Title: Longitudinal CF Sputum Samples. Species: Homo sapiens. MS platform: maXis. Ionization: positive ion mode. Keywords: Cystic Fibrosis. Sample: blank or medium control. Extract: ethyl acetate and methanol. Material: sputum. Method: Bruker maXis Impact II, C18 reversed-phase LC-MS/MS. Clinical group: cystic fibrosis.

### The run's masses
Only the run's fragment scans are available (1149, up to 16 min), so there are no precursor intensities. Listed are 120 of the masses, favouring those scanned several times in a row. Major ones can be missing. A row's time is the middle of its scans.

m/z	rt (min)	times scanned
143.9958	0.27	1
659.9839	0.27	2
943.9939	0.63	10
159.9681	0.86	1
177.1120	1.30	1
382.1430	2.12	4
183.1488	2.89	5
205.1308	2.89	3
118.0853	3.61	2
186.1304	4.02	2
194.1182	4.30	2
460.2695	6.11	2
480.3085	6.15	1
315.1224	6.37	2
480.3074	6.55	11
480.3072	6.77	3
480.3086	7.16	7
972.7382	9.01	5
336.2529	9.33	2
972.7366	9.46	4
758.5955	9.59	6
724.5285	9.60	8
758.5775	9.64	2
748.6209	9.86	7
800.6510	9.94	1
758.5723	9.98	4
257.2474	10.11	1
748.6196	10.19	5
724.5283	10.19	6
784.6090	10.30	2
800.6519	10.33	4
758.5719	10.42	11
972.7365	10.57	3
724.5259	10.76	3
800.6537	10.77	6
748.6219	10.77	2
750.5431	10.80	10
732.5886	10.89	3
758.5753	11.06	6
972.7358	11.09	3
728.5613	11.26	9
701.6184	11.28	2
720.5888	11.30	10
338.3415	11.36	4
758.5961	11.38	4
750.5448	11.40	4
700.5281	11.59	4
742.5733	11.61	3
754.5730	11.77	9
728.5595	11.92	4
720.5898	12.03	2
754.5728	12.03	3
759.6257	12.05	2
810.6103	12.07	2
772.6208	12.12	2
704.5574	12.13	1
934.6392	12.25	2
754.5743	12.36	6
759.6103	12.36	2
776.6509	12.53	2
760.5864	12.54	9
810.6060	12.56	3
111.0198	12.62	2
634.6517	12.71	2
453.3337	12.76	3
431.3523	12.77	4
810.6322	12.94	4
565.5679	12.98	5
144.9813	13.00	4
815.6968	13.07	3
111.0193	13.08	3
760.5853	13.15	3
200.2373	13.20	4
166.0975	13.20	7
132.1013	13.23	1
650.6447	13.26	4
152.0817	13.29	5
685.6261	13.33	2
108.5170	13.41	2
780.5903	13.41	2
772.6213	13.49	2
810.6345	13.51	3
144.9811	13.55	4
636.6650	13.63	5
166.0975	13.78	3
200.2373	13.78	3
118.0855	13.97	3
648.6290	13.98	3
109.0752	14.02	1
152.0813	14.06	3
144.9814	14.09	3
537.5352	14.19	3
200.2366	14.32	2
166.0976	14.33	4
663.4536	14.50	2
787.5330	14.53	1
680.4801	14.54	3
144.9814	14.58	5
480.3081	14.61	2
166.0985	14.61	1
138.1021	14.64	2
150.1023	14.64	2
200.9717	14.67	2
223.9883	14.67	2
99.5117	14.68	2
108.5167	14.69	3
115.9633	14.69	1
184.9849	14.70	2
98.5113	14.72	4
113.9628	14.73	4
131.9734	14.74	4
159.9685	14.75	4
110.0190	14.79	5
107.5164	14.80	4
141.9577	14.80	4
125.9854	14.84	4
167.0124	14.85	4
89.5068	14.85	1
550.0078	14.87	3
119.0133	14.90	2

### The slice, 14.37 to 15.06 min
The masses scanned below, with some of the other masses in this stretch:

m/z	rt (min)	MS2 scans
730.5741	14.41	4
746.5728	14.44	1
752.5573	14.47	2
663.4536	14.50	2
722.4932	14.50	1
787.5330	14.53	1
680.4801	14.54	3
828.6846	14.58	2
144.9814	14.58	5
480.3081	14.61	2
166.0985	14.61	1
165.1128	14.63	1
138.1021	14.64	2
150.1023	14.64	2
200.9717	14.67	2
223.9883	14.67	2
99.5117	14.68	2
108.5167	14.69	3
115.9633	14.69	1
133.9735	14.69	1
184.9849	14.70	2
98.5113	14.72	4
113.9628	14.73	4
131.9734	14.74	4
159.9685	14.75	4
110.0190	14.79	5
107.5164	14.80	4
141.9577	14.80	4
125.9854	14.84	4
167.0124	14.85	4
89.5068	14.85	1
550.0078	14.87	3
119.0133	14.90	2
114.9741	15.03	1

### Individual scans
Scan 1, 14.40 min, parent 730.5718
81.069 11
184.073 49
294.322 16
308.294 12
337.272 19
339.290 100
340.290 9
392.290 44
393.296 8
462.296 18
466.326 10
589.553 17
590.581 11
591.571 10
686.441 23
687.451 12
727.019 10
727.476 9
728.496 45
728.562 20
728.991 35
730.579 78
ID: Ion formula probably C41H81NO7P+.
Fragment ions:
  730.579 = C41H81NO7P+ precursor
  591.571 = C39H75O3+
  589.553 = C39H73O3+
  466.326 = C23H49NO6P+
  462.296 = C23H45NO6P+
  392.290 = C20H43NO4P+
  339.290 = C21H39O3+
  337.272 = C21H37O3+
  308.294 = C20H38NO+
  81.069 = C6H9+

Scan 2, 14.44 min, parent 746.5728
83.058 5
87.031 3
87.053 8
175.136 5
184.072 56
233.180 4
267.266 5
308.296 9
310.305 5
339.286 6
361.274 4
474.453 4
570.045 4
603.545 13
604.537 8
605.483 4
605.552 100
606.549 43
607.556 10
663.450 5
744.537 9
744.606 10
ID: Ion formula probably C41H81NO8P+. Likely class: Glycerophospholipids.
Fragment ions:
  605.552 = C39H73O4+
  604.537 = C35H75NO4P+
  603.545 = C36H76O4P+
  361.274 = C23H37O3+
  339.286 = C21H39O3+
  308.296 = C20H38NO+
  267.266 = C18H35O+

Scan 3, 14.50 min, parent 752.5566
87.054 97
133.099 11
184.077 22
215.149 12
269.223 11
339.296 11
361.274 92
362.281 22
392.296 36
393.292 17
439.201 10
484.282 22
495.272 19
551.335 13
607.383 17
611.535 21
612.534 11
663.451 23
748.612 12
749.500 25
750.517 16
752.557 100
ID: Composition C41H80NNaO7P+; not identified further. Likely class: Glycerophospholipids. Another ion of the same compound would help confirm this.
Fragment ions:
  752.557 = C41H80NNaO7P+ precursor
  611.535 = C39H72NaO3+
  484.282 = C23H44NNaO6P+
  361.274 = C23H37O3+

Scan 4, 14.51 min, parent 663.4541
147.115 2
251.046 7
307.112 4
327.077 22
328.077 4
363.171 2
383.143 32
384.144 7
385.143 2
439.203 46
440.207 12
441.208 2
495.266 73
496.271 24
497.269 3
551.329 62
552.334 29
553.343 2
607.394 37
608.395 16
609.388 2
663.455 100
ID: [M+H]+, C42H63O4P, CC(C)(C)c1ccc(OP(=O)(Oc2ccc(C(C)(C)C)cc2C(C)(C)C)Oc2ccc(C(C)(C)C)cc2C(C)(C)C)c(C(C)(C)C)c1, Tris(2,4-di-tert-butylphenyl)phosphate [level 2].
Fragment ions:
  663.455 = C42H64O4P+ precursor
  607.394 = C38H56O4P+ (C4H8 lost)
  551.329 = C34H48O4P+
  495.266 = C30H40O4P+
  439.203 = C26H32O4P+
  383.143 = C22H24O4P+

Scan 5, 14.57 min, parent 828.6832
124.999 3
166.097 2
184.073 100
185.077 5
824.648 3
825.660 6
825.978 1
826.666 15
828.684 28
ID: Level 3: PC O-40:2 | C48H94NO7P | [M+H]+.

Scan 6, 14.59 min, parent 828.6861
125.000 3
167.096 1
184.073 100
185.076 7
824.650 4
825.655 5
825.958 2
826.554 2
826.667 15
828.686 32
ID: Lipid: PC O-40:2 (C48H94NO7P, [M+H]+).

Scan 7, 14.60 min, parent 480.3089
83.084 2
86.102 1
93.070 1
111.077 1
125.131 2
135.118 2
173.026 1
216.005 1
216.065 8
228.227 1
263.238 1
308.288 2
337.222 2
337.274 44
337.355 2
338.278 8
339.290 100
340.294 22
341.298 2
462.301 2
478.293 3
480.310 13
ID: LPE 18:1, C23H46NO7P, [M+H]+; lysophosphatidylethanolamine by its class-specific fragments.
Fragment ions:
  480.310 = C23H47NO7P+ precursor
  339.290 = C21H39O3+
  337.274 = C21H37O3+

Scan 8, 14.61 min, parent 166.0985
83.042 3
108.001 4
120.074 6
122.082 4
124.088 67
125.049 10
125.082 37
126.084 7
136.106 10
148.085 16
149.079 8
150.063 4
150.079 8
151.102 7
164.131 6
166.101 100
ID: Losses from the precursor: C2H2O to 124.088. Formula candidates: C8H12N3O+ 0.23.

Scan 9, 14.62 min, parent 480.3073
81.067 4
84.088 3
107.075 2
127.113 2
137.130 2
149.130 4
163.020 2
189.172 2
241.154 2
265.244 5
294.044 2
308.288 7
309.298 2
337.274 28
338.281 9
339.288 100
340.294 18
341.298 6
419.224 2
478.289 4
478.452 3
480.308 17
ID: Level 3: LPE 18:1 | C23H46NO7P | [M+H]+.
Fragment ions:
  480.308 = C23H47NO7P+ precursor
  339.288 = C21H39O3+
  338.281 = C17H41NO3P+
  337.274 = C21H37O3+

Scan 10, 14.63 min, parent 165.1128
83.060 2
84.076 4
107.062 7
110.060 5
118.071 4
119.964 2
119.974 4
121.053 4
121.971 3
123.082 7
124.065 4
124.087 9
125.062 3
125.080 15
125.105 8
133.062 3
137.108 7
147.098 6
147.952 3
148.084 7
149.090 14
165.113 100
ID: Composition C8H13N4+; not identified further. A better scan would help confirm this.

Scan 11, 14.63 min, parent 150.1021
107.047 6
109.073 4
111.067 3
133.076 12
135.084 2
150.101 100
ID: Composition C8H12N3+; not identified further.
Fragment ions:
  150.101 = C8H12N3+ precursor
  133.076 = C8H9N2+ (NH3 lost)

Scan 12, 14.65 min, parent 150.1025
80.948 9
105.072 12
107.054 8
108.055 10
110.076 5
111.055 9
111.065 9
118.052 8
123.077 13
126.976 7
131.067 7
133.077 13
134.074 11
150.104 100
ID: Composition C8H12N3+; not identified further. A better scan would help confirm this.

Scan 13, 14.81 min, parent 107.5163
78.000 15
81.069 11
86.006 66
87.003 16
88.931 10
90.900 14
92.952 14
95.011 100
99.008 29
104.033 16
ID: Not annotated.

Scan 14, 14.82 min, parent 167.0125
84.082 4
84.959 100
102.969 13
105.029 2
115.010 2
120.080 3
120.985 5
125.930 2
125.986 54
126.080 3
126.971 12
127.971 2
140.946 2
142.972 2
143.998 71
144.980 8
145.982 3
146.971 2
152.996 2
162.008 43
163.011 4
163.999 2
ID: Reads as inorganic or metal-containing ion.

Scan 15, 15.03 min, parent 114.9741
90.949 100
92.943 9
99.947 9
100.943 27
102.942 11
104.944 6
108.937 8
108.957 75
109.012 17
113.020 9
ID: Reads as inorganic or metal-containing ion.

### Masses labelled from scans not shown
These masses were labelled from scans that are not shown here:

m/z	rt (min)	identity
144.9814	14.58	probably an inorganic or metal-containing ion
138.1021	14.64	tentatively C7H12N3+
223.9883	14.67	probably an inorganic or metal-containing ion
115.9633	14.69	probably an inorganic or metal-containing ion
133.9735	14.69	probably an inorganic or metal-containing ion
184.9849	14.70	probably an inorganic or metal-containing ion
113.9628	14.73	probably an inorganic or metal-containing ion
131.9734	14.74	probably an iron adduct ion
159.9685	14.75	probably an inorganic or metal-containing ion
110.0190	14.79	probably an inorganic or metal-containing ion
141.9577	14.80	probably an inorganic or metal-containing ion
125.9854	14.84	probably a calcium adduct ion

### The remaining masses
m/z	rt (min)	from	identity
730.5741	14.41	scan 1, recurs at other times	tentatively C41H81NO7P+ (perhaps background, or a peak's tail)
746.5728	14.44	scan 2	tentatively C41H81NO8P+
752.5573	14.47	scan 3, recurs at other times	probably C41H80NNaO7P+ (perhaps background, or a peak's tail)
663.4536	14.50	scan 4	putatively Tris(2,4-di-tert-butylphenyl)phosphate, C42H63O4P [M+H]+, usually a lab contaminant
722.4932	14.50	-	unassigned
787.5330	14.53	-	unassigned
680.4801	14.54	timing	probably [M+NH4]+ of the molecule that gives 663.4536 (putatively Tris(2,4-di-tert-butylphenyl)phosphate), usually a lab contaminant
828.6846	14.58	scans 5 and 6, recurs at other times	PC O-40:2, C48H94NO7P [M+H]+ (perhaps background, or a peak's tail)
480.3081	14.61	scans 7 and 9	LPE 18:1, C23H46NO7P [M+H]+
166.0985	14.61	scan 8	unassigned
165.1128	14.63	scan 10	probably C8H13N4+
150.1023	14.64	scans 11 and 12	C8H12N3+
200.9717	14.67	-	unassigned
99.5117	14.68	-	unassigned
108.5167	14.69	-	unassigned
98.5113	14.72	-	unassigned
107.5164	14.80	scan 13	unassigned
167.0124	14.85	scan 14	probably an inorganic or metal-containing ion
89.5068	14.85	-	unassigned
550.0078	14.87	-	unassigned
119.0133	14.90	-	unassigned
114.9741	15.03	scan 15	probably an inorganic or metal-containing ion

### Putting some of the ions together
- At 14.50 min, 2 masses probably come from one molecule, putatively Tris(2,4-di-tert-butylphenyl)phosphate (C42H63O4P), usually a lab contaminant: 663.4536 [M+H]+ and 680.4801 [M+NH4]+.